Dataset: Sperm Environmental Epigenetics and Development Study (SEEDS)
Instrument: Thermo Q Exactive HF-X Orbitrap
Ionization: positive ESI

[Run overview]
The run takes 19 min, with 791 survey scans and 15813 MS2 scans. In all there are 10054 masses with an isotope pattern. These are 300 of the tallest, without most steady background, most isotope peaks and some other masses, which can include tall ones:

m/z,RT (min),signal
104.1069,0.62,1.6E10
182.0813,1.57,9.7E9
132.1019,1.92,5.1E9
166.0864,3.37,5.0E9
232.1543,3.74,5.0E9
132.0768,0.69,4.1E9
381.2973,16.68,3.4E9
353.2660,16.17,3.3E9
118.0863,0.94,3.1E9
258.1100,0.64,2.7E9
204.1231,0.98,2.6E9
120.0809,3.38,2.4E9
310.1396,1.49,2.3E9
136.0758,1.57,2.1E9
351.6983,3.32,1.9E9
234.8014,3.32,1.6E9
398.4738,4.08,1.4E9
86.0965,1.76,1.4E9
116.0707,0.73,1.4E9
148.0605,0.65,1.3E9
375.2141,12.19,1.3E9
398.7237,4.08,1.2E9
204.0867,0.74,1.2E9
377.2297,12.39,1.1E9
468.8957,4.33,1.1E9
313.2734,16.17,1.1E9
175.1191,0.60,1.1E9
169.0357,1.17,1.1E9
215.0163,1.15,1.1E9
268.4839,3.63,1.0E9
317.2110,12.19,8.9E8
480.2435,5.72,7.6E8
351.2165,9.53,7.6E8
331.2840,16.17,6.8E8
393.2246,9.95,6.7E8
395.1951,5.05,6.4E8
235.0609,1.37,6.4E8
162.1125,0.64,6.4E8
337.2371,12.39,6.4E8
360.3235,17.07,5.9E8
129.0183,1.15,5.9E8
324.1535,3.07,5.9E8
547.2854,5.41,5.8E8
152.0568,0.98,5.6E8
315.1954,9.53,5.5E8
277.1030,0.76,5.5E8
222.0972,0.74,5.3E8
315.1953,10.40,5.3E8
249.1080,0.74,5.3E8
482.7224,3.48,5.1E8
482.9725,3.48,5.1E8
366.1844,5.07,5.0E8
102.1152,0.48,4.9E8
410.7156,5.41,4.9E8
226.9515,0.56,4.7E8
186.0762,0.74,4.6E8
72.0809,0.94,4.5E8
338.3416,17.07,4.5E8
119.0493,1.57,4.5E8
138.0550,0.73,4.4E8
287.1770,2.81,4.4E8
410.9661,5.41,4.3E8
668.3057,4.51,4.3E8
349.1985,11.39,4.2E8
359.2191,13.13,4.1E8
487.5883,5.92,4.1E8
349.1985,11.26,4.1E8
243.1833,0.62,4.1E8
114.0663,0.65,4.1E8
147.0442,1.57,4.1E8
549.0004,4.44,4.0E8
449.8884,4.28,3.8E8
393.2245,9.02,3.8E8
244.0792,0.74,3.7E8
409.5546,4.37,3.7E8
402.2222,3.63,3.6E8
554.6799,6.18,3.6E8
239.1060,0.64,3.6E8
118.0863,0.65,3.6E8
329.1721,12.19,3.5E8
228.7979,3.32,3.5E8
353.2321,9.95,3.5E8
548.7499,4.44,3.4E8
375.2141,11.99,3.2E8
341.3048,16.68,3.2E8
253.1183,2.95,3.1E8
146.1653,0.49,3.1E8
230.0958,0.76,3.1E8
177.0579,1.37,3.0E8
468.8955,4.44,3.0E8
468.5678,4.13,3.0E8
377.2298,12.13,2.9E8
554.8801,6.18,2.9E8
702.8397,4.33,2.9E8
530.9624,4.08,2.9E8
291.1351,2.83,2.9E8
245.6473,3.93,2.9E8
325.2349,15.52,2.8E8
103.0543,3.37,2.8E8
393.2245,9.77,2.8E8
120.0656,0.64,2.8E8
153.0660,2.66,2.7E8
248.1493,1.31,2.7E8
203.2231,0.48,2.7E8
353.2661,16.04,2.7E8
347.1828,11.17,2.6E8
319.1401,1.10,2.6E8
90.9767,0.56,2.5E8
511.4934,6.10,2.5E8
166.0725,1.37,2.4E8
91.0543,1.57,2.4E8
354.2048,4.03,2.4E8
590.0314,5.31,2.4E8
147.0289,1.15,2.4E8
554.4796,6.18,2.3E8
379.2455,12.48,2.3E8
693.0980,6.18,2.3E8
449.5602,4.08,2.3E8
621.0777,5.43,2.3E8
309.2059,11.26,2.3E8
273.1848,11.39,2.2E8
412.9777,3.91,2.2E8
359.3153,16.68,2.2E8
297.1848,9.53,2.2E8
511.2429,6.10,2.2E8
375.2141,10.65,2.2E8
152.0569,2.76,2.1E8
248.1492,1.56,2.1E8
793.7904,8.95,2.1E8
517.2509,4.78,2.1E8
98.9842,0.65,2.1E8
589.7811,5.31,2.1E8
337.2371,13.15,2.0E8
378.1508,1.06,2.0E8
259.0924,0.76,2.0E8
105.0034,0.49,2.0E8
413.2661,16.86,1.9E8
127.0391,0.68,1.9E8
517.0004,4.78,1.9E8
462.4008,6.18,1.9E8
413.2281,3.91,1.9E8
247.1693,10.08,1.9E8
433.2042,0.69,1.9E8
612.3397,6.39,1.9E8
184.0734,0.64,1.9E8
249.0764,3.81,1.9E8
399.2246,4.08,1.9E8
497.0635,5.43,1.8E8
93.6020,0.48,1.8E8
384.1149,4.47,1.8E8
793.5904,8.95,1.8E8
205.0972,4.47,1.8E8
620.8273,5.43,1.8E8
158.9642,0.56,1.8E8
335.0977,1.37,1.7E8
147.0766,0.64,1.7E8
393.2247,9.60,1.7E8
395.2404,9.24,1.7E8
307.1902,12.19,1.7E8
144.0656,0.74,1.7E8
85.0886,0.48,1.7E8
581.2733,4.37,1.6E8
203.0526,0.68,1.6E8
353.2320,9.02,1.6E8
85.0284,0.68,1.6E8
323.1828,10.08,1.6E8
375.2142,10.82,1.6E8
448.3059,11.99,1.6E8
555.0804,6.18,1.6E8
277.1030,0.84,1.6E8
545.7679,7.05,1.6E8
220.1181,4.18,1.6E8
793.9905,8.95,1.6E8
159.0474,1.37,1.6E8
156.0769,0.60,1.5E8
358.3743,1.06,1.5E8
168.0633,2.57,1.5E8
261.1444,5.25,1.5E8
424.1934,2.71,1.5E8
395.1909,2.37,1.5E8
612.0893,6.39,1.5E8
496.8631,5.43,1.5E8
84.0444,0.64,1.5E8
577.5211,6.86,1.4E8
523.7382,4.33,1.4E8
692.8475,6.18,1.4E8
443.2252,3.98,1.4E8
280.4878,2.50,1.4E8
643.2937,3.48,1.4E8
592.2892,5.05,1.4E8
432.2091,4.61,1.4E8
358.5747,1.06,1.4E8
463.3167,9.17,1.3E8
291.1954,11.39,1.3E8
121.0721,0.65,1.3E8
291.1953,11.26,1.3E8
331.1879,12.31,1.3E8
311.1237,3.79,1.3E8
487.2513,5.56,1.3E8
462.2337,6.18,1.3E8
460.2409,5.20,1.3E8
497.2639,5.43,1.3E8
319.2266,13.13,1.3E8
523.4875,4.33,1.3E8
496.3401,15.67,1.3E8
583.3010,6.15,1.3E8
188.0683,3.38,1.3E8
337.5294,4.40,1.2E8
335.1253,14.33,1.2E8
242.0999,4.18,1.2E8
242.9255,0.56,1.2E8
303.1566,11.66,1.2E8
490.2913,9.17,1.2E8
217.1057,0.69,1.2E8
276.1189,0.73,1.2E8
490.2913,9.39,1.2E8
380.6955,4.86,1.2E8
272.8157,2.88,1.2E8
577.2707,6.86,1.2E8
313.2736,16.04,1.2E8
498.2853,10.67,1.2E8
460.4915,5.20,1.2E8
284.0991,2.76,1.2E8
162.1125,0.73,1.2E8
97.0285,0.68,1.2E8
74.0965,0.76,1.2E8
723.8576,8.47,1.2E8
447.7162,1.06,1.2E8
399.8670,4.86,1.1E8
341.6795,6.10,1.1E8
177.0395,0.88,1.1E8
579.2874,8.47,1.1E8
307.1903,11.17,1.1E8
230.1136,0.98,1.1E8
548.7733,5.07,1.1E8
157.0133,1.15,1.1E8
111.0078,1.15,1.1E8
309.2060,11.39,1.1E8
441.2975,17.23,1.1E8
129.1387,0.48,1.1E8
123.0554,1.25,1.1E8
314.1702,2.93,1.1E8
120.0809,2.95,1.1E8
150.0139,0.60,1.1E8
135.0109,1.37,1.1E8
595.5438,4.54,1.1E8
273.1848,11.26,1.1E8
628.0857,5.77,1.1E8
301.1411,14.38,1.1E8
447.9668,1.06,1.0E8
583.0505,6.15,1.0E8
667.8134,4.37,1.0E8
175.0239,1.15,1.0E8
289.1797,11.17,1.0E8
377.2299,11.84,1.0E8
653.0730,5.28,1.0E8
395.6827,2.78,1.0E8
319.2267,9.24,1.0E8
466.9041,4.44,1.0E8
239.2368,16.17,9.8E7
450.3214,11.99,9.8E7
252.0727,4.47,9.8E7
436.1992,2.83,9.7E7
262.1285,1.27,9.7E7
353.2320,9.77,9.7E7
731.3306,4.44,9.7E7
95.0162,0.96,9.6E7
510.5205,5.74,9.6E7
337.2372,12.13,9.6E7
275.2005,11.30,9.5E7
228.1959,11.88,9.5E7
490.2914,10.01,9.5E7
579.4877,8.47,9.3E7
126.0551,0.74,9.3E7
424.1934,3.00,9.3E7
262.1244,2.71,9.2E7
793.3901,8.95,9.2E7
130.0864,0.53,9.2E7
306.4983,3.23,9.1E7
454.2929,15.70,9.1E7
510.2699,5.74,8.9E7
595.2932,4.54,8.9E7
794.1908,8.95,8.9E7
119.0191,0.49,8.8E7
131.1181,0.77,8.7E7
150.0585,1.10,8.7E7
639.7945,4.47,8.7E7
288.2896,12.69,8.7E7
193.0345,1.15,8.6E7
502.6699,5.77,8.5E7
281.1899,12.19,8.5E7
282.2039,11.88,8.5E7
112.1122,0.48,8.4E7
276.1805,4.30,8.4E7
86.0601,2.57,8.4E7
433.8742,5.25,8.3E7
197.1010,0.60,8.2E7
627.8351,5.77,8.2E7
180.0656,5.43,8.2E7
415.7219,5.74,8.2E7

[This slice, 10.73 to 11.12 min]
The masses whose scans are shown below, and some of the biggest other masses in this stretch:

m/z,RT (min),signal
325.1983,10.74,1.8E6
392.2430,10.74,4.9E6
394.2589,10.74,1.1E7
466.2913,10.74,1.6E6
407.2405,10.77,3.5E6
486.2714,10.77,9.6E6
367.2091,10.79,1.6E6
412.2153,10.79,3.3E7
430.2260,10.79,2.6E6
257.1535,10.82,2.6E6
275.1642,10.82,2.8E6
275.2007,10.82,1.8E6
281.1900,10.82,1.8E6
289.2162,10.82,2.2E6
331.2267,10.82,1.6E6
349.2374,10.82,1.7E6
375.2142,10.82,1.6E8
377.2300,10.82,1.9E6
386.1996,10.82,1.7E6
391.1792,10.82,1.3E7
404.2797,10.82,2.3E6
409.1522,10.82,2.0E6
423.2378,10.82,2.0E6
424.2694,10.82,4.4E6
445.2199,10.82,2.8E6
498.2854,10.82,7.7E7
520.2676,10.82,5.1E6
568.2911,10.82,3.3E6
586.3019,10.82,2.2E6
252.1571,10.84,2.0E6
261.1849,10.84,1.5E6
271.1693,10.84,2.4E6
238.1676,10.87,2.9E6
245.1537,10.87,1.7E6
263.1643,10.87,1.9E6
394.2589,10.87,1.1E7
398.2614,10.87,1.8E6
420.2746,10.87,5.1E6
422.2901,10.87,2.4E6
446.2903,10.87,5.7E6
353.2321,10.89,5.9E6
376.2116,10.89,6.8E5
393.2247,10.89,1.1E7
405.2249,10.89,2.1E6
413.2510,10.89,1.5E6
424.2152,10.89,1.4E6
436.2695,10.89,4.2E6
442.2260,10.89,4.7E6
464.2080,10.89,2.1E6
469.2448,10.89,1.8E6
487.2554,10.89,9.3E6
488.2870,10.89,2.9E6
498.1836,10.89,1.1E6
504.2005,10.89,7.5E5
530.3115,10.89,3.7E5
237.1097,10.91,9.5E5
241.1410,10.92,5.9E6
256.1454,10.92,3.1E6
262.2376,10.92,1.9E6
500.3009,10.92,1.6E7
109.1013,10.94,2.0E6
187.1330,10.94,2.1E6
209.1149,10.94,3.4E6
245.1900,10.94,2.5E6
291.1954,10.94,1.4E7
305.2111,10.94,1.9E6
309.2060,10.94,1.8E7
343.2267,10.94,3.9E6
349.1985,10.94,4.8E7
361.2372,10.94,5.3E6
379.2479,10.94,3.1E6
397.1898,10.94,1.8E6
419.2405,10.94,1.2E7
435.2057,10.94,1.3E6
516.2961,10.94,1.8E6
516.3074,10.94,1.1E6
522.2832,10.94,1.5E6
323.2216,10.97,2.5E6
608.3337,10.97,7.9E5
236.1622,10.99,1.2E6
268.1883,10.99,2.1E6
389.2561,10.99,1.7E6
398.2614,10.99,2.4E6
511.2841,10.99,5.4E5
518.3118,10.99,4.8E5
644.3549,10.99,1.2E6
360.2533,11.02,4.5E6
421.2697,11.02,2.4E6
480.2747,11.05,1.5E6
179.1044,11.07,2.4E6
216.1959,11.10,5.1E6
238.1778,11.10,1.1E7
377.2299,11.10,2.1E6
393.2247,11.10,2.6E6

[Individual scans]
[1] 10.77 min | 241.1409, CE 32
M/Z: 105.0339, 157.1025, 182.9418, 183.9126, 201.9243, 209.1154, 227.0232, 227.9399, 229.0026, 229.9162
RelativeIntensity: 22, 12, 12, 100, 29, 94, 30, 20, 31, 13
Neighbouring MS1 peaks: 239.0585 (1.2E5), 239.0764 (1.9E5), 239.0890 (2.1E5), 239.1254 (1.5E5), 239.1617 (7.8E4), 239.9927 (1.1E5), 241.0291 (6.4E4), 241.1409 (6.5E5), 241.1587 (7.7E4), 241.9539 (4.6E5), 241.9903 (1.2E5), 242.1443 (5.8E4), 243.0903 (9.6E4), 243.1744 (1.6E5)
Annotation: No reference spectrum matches. No confident formula. Losses from the precursor: CH4O to 209.1154.

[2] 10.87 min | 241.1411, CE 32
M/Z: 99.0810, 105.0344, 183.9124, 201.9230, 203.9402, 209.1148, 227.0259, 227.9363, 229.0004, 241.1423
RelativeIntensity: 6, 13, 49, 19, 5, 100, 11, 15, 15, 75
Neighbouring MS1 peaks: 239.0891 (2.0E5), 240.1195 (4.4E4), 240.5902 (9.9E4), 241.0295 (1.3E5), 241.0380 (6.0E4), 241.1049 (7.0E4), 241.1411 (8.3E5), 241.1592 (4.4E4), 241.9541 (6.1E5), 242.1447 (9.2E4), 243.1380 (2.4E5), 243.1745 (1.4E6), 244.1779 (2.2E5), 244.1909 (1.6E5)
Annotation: Tentative composition C11H22NaO4+. A better scan would help confirm this.

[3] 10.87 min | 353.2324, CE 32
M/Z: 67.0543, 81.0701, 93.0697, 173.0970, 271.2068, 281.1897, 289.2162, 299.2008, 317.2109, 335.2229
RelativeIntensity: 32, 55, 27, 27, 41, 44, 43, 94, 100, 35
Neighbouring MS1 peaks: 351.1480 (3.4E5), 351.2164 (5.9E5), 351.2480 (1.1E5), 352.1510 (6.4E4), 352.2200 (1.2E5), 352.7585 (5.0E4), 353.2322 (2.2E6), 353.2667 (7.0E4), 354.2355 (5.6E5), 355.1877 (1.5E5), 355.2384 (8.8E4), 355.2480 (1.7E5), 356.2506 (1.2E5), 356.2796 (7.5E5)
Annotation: Fragments: 317.2109 C20H29O3+, 299.2008 C20H27O2+. Likely formula C20H32O5 ([M+H]+, ion C20H33O5+). (p = 0.70).
Candidates for C20H32O5 [M+H]+, with the chance of each: 15-keto Prostaglandin E1, CCCCCC(=O)C=CC1C(O)CC(=O)C1CCCCCCC(=O)O, p=0.14; 20-hydroxy prostaglandin A1, O=C(O)CCCCCCC1C(=O)C=CC1C=CC(O)CCCCCO, p=0.08; something else, p=0.78

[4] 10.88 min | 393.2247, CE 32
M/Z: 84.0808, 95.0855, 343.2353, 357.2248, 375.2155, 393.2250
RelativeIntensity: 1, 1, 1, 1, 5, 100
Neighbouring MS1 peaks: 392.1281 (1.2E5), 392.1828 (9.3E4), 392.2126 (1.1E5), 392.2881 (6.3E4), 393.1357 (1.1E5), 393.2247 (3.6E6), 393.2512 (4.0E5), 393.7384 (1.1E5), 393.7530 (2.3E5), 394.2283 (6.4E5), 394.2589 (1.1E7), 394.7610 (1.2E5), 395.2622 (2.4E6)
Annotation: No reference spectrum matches. No confident formula. Losses from the precursor: H2O to 375.2155. Low-mass fragments fit 95.0855 C7H11+, 84.0808 C5H10N+.

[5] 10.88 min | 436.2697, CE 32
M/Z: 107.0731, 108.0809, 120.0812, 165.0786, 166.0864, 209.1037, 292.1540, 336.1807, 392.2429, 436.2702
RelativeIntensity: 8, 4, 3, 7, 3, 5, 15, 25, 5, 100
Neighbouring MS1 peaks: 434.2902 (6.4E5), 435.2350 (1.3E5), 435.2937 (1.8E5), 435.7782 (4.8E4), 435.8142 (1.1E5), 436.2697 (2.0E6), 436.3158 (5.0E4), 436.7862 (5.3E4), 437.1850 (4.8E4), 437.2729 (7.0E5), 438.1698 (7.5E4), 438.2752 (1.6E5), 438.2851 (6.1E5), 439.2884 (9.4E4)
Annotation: Tentative composition C24H38NO6+. (p = 0.78)

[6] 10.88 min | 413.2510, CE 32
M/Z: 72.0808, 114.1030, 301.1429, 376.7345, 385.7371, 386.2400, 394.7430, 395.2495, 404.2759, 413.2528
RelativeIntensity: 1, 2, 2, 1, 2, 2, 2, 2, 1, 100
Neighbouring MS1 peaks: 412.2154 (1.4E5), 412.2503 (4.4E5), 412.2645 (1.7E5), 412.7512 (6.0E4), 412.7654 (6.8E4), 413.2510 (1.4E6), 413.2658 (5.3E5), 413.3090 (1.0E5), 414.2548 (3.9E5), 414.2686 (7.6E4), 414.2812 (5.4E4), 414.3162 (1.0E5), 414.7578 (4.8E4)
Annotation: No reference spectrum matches. No confident formula. Losses from the precursor: HCN to 386.2400. Low-mass fragments fit 114.1030 C5H12N3+, 72.0808 C4H10N+.

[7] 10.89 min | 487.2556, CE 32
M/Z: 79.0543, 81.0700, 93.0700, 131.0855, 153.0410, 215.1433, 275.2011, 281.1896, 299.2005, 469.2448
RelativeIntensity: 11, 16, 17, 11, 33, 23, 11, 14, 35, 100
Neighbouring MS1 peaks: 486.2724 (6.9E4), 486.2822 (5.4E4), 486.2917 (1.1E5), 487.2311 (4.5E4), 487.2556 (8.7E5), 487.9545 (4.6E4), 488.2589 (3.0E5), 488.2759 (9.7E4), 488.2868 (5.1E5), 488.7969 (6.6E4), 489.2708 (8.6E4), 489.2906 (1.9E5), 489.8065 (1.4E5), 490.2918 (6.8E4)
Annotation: Peaks explained: 469.2448 C25H33N4O5+, 299.2005 C20H27O2+, 153.0410 C5H5N4O2+. Tentative composition C25H35N4O6+. (p = 0.77)

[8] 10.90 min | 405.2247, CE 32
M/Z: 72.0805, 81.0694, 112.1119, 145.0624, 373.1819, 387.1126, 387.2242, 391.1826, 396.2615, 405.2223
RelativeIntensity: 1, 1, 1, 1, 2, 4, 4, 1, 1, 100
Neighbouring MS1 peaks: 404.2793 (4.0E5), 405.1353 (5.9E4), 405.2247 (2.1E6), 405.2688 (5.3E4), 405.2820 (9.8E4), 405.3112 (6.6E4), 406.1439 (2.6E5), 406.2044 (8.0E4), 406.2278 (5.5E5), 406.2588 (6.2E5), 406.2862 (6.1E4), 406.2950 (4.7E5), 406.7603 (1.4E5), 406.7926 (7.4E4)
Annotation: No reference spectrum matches. No confident formula. Low-mass fragments fit 112.1119 C7H14N+, 81.0694 C6H9+, 72.0805 C4H10N+.

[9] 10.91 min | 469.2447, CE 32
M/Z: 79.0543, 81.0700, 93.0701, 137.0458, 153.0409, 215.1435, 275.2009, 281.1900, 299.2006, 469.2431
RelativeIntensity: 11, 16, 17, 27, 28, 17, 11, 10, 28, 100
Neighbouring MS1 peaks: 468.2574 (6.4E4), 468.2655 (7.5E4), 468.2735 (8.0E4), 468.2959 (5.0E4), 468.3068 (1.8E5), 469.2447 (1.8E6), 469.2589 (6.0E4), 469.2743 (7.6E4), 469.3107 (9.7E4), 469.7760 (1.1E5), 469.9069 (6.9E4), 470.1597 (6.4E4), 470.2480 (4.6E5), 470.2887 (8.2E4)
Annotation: Comes out with scan 7, which has this ion among its fragments, so it may be a piece broken off in the ion source. Going by this scan only: Tentative composition C25H33N4O5+. Another ion of the same compound would help confirm this. (p = 0.74)

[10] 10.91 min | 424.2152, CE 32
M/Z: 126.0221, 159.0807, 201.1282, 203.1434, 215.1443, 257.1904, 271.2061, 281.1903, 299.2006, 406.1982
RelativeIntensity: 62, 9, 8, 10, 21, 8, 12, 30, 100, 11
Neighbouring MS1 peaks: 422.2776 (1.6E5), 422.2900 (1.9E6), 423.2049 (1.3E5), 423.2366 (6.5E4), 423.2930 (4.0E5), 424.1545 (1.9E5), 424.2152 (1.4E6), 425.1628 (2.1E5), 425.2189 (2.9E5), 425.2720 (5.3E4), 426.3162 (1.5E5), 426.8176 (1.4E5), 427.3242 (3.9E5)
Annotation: Tentative composition C22H34NO5S+. (p = 0.63)

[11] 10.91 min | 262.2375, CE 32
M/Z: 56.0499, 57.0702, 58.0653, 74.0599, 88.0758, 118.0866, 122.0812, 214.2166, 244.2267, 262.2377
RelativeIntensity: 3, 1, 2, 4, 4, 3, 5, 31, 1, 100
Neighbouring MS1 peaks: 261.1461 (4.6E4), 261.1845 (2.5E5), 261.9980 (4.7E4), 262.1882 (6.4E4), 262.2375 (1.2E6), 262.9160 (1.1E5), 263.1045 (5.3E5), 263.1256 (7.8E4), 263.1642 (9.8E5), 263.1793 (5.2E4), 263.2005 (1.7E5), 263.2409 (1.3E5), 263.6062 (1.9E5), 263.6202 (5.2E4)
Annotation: The ion is C14H32NO3+. (p = 0.98)

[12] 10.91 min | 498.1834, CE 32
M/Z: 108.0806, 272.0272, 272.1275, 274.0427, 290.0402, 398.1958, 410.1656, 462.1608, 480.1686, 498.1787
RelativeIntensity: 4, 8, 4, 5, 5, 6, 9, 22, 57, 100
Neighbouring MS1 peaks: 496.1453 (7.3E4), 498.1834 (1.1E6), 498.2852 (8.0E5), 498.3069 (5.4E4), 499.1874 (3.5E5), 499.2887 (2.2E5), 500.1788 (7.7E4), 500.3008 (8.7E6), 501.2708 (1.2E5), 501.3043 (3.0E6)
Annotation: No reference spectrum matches. No confident formula. Low-mass fragments fit 108.0806 C7H10N+.

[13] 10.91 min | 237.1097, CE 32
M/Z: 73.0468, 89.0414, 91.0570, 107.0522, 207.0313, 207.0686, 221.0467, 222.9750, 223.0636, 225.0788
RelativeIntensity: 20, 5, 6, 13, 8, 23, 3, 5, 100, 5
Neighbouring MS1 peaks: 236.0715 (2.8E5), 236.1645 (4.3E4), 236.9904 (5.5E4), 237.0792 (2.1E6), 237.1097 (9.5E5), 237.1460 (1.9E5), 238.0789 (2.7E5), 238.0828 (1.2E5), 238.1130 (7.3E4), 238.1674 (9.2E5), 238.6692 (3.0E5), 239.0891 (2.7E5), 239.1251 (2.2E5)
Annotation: Reads as siloxane background ion. (p = 0.95) The spectrum may be mixed.

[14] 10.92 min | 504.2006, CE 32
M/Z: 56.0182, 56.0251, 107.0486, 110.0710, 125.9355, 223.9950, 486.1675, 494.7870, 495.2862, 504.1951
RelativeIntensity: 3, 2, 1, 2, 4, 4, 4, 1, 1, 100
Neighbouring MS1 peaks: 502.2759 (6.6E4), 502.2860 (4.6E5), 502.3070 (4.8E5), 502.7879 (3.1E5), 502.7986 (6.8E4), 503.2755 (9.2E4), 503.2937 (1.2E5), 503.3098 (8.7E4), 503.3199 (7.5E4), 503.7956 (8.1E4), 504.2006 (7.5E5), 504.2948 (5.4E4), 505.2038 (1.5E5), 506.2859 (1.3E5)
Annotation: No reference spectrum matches. No confident formula. Low-mass fragments fit 110.0710 C5H8N3+. Commonly read as 110.0710 (histidine immonium), though other structures fit.

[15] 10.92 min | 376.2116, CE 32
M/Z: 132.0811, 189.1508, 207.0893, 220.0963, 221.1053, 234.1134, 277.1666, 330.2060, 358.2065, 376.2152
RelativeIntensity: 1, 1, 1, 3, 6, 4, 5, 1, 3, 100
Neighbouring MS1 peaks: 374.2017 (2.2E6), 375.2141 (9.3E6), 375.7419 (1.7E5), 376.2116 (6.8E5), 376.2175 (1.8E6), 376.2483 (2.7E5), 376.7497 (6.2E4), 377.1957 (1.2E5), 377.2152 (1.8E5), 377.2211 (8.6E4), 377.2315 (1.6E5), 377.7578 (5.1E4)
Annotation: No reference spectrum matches. Ranked ion formulas (unconfirmed): C21H30NO5+, score 0.91. Top candidate: [M+H]+ of C21H29NO5. Assuming C21H30NO5+: fragments: 234.1134 C13H16NO3+, 220.0963 C12H14NO3+, 132.0811 C9H10N+. The spectrum may be mixed.

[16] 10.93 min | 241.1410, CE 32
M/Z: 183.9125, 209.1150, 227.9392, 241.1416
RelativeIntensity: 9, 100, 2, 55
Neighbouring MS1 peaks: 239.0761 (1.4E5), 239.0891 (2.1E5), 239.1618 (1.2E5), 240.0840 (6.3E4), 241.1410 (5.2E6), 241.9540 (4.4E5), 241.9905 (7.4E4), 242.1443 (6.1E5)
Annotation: Tentative composition C11H22NaO4+. A better scan would help confirm this. (p = 0.79)

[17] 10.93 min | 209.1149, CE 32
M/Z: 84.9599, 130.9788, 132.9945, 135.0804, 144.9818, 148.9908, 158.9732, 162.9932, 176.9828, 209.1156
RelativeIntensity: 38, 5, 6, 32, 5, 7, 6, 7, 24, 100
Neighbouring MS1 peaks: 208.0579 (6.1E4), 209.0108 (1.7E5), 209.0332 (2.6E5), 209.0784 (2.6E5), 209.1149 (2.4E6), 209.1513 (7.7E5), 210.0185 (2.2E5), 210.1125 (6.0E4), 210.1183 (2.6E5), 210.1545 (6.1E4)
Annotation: Appears at about the same time as scan 16, whose fragments include this mass, so it may be a piece formed before the scan. Going by this scan only: The ion is C10H18NaO3+. Another ion of the same compound would help confirm this.

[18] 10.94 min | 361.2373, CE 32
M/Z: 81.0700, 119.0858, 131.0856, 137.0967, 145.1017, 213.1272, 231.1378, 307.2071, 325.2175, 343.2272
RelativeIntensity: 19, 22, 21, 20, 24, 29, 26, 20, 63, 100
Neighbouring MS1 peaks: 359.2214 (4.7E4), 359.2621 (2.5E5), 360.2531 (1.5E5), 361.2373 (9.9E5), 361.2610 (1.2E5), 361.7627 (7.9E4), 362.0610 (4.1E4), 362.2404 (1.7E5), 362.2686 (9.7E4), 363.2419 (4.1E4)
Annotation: The ion is C22H33O4+. (p = 1.00)

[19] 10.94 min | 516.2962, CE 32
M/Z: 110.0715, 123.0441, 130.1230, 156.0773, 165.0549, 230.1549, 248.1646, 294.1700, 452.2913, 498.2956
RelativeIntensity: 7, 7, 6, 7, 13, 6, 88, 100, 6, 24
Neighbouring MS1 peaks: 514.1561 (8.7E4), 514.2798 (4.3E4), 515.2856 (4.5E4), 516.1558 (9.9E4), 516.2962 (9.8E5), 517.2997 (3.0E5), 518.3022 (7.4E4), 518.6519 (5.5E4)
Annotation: Tentative composition C29H42NO7+. A better scan would help confirm this. (p = 0.77).
Candidates for C29H41NO7 [M+H]+, with the chance of each: CCC(C)C(C(=O)O)N1Cc2c(cc(O)c3c2OC2(C3)C(C)CCC3C(C)(C)C(O)C(O)CC32C)C1=O, p=0.29; something else, p=0.71

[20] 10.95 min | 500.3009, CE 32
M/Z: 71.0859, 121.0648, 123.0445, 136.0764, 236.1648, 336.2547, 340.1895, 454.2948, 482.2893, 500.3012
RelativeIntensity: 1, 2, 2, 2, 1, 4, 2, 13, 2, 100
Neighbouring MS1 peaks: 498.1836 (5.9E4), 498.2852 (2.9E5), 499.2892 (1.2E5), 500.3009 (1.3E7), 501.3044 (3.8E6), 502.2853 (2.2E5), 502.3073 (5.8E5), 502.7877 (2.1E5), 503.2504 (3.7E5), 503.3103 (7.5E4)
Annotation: Assigned product ions: 482.2893 C29H40NO5+, 454.2948 C28H40NO4+, 336.2547 C20H34NO3+, 123.0445 C7H7O2+. The ion is C29H42NO6+. (p = 0.99) Class: Carboxylic acids and derivatives.

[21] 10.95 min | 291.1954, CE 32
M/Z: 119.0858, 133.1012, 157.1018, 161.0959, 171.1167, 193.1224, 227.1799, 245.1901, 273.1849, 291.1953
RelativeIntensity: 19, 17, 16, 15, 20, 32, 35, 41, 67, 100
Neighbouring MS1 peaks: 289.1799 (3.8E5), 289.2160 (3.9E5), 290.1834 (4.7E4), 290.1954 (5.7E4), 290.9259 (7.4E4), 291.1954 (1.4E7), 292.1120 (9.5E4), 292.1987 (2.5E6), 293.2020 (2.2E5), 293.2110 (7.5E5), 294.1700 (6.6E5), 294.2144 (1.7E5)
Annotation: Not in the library, but it fragments like parthenolide (C=C1C(=O)OC2C1CCC(C)=CCCC1(C)OC21) offset by +42.0470 = +C3H6. 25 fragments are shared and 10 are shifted. Likely C18H26O3, observed as [M+H]+. Treat the relationship as a lead only.

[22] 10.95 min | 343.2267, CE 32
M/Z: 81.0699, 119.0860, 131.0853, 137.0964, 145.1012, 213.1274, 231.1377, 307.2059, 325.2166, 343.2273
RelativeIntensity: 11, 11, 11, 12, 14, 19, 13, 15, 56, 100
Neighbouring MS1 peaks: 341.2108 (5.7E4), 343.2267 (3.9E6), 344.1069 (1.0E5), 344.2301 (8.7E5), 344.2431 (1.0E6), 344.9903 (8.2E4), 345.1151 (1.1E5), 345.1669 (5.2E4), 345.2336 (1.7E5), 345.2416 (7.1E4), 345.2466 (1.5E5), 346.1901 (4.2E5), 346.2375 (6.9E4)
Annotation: The ion is C22H31O3+. (p = 1.00)

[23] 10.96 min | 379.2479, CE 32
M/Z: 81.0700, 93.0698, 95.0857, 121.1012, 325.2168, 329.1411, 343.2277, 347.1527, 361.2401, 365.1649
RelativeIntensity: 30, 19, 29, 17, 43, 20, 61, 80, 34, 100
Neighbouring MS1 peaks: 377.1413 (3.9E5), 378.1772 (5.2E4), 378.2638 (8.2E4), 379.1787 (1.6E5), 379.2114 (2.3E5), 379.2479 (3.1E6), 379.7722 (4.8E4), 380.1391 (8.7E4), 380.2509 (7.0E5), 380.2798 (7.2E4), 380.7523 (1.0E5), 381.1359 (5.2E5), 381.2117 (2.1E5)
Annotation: The ion is C22H35O5+. (p = 0.96)

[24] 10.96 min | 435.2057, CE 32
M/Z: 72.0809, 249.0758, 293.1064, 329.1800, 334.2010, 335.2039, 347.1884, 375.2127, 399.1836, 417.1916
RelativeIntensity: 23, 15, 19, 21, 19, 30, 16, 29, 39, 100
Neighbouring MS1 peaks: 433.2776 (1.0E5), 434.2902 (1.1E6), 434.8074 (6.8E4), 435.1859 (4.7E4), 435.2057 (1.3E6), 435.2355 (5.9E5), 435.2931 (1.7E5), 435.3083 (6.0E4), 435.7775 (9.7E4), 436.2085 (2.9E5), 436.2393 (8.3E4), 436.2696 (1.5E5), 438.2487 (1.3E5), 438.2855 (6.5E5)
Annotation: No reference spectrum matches. No confident formula. Low-mass fragments fit 72.0809 C4H10N+.

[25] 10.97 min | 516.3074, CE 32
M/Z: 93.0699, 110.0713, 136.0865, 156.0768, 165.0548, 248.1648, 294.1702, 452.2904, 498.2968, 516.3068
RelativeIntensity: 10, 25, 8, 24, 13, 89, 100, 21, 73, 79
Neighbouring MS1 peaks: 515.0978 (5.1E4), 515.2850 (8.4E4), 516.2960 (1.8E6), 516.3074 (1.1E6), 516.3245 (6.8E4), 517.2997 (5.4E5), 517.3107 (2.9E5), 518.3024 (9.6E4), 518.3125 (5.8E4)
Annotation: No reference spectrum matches. Ranked ion formulas (unconfirmed): C28H42N3O6+, score 0.88. Top candidate: [M+H]+ of C28H41N3O6. Losses from the precursor: H2O to 498.2968. Low-mass fragments fit 156.0768 C6H10N3O2+, 110.0713 C5H8N3+, 93.0699 C7H9+. Commonly read as 110.0713 (histidine immonium), though other structures fit. The spectrum may be mixed.

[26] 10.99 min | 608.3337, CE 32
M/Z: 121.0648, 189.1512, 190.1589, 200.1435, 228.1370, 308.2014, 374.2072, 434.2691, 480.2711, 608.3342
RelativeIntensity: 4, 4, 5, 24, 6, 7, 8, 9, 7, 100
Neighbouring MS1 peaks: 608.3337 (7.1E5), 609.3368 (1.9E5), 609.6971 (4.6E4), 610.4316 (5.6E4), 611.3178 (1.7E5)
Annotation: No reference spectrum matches. No confident formula. Low-mass fragments fit 121.0648 C8H9O+.

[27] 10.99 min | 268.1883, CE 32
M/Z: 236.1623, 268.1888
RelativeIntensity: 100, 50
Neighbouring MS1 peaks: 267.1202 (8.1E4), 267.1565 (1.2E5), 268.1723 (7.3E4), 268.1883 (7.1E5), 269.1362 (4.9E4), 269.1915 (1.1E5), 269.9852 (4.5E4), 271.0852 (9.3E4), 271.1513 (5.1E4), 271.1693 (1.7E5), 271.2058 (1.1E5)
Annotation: Tentative composition C13H27NNaO3+. (p = 0.82)

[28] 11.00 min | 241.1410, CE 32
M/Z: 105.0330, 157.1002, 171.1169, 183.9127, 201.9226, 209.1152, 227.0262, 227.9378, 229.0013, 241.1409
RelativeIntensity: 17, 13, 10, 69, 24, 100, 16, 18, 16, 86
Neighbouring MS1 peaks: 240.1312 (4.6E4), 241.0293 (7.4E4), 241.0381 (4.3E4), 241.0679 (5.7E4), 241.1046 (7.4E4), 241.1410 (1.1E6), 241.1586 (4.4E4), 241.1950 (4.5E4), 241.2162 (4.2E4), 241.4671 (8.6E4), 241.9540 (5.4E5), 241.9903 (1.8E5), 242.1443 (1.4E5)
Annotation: Tentative composition C11H22NaO4+. A better scan would help confirm this.

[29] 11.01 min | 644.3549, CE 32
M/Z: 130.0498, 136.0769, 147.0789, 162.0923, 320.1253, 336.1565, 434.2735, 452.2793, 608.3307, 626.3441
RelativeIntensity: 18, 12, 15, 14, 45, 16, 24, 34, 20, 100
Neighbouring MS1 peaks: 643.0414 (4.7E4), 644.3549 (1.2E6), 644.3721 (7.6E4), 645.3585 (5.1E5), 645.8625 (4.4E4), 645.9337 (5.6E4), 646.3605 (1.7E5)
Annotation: Tentative composition C34H50N3O9+. (p = 0.57)

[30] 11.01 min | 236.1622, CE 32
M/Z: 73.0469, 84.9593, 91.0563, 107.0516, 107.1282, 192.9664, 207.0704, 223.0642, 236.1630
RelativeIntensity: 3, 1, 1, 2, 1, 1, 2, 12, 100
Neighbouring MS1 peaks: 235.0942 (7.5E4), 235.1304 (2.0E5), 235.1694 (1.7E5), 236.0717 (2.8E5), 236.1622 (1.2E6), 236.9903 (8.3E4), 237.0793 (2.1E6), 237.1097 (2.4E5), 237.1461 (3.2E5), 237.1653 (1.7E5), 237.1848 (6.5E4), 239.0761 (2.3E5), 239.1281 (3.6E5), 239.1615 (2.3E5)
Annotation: Comes out with scan 27, which has this ion among its fragments, so it may be a piece broken off in the ion source. Without that clue: Reads as siloxane background ion. (p = 0.95)

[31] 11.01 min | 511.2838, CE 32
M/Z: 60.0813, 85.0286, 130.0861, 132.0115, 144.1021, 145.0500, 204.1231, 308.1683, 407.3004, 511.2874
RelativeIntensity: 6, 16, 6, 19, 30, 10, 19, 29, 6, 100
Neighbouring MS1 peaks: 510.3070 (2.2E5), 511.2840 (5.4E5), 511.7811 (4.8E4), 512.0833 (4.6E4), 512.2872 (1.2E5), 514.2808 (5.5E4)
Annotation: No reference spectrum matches. No confident formula. Low-mass fragments fit 145.0500 C6H9O4+, 144.1021 C7H14NO2+, 130.0861 C6H12NO2+, 85.0286 C4H5O2+, 60.0813 C3H10N+. Commonly read as 85.0286 (the acylcarnitine marker), though other structures fit.

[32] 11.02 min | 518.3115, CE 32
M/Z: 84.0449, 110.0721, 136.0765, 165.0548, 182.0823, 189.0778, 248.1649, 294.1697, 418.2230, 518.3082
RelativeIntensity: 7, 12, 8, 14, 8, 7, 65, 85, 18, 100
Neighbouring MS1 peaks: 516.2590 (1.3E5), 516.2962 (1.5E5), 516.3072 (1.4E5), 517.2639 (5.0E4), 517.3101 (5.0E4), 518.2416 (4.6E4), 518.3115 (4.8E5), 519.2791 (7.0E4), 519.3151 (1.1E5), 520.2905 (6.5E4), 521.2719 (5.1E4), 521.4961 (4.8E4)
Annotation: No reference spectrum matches. No confident formula. Low-mass fragments fit 84.0449 C4H6NO+.

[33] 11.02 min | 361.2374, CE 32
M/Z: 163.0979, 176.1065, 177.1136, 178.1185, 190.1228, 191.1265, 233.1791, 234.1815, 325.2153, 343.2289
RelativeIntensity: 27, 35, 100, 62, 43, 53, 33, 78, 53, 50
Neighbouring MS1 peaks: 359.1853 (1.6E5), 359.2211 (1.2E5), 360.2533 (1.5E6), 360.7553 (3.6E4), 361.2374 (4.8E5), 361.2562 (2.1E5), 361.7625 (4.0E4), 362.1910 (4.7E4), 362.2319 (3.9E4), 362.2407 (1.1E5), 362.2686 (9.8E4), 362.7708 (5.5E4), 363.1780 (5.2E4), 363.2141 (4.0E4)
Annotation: The ion is C22H33O4+.

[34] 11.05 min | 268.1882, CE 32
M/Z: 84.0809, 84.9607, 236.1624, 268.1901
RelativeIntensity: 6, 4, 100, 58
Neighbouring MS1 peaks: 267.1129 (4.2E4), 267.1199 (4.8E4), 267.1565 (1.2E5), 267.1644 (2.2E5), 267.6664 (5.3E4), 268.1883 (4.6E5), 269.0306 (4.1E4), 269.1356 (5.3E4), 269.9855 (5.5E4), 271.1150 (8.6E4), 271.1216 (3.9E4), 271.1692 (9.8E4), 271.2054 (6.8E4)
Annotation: Tentative composition C13H27NNaO3+. (p = 0.83)

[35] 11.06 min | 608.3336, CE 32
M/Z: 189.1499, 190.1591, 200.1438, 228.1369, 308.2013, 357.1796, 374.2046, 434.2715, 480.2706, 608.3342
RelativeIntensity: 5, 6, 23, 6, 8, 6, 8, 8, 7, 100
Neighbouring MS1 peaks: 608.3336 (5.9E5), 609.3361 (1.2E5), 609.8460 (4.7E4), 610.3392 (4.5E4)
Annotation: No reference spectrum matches. No confident formula.

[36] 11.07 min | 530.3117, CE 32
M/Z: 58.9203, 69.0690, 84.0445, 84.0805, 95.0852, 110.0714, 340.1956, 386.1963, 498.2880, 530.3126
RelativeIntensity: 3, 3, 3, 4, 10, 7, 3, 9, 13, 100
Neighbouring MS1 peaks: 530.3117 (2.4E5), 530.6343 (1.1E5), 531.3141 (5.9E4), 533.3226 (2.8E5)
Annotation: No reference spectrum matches. No confident formula. Low-mass fragments fit 110.0714 C5H8N3+, 95.0852 C7H11+, 84.0805 C5H10N+, 84.0445 C4H6NO+. Commonly read as 110.0714 (histidine immonium), 84.0805 (lysine or pipecolate immonium), 84.0445 (glutamate or glutamine fragment), though other structures fit.

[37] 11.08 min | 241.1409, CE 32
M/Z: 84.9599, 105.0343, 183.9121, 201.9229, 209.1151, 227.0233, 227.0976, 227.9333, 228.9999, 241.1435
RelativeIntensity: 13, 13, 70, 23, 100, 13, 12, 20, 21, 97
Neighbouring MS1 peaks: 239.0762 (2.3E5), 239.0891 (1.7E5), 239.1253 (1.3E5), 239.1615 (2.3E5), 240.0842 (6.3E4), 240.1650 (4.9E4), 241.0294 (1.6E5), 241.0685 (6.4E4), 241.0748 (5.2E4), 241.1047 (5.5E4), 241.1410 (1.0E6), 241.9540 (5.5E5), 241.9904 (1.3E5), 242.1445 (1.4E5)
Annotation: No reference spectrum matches. No confident formula. Losses from the precursor: CH4O to 209.1151.

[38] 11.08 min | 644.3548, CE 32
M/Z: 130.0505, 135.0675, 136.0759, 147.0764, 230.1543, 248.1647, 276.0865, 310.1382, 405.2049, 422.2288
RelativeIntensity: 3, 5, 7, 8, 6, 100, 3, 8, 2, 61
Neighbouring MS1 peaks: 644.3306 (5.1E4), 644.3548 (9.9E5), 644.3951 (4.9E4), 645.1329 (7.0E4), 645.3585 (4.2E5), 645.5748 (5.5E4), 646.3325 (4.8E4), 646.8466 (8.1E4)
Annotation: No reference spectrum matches. Ranked ion formulas (unconfirmed): C34H50N3O9+, score 0.19. Low-mass fragments fit 147.0764 C5H11N2O3+, 136.0759 C8H10NO+.

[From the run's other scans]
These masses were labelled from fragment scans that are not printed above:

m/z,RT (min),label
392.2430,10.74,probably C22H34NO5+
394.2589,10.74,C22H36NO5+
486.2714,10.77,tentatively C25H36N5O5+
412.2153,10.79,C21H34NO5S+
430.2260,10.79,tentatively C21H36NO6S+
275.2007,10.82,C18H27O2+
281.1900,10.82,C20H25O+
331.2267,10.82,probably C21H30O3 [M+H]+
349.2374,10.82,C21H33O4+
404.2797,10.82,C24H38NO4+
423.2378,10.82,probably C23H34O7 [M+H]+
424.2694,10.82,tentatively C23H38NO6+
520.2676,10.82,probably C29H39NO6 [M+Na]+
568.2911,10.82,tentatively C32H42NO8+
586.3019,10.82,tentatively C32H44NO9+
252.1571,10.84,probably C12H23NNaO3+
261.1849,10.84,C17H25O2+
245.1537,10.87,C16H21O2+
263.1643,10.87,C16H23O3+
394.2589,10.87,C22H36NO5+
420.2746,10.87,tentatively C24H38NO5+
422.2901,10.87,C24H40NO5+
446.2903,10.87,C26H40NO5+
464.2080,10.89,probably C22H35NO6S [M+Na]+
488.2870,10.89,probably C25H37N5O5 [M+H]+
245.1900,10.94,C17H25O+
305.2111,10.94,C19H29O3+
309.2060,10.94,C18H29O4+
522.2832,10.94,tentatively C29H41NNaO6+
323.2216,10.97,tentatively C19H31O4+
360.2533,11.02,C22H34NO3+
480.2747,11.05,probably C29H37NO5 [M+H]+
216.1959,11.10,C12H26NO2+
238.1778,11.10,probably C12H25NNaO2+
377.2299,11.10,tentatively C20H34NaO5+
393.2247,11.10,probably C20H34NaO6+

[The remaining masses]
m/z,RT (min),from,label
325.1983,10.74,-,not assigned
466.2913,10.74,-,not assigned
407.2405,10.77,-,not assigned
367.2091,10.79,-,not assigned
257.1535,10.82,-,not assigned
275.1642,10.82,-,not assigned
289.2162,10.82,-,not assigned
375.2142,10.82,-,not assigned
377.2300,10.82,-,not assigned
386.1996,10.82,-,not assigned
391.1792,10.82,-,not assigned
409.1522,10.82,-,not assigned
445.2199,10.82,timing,probably [M+Na]+ of the molecule that gives 423.2378 (C23H34O7)
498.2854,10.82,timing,probably [M+H]+ of the molecule that gives 520.2676 (C29H39NO6)
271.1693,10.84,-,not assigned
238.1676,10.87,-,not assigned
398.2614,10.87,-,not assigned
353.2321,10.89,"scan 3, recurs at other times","probably C20H32O5 [M+H]+ (perhaps background, or a peak's tail)"
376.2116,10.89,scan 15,not assigned
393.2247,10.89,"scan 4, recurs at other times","not assigned (perhaps background, or a peak's tail)"
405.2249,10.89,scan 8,not assigned
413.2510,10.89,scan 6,not assigned
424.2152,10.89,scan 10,tentatively C22H34NO5S+
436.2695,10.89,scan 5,tentatively C24H38NO6+
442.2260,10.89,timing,probably [M+H]+ of the molecule that gives 464.2080 (C22H35NO6S)
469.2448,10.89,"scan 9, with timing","C25H33N4O5+, probably an in-source fragment of the molecule that gives 487.2554 (tentatively C25H35N4O6+)"
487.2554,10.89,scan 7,tentatively C25H35N4O6+
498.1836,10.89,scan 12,not assigned
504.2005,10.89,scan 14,not assigned
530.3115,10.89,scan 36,not assigned
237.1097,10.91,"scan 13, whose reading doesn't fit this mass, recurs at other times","not assigned (perhaps background, or a peak's tail)"
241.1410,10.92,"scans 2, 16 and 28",tentatively C11H22NaO4+
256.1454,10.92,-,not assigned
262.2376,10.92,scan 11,C14H32NO3+
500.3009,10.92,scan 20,C29H42NO6+
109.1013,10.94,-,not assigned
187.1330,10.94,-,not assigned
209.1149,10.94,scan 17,probably C10H18NaO3+
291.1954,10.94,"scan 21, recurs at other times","probably C18H26O3 [M+H]+ (perhaps background, or a peak's tail)"
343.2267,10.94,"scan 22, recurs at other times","C22H31O3+ (perhaps background, or a peak's tail)"
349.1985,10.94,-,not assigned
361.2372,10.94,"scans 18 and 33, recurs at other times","C22H33O4+ (perhaps background, or a peak's tail)"
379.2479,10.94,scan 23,C22H35O5+
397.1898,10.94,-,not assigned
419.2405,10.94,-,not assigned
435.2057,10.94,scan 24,not assigned
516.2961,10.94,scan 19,tentatively C29H42NO7+
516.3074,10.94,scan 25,not assigned
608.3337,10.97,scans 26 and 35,not assigned
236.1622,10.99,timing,probably an in-source fragment of the molecule that gives 268.1883 (tentatively C13H27NNaO3+)
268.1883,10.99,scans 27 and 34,tentatively C13H27NNaO3+
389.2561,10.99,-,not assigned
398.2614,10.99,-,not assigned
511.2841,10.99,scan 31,not assigned
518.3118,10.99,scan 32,not assigned
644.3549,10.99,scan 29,tentatively C34H50N3O9+
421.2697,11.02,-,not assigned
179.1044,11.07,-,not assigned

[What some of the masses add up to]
- At 10.82 min, 2 masses probably come from one molecule, C29H39NO6: 520.2676 [M+Na]+ and 498.2854 [M+H]+.
- At 10.82 min, 2 masses probably come from one molecule, C23H34O7: 423.2378 [M+H]+ and 445.2199 [M+Na]+.
- At 10.89 min, 2 masses probably come from one molecule, C22H35NO6S: 464.2080 [M+Na]+ and 442.2260 [M+H]+.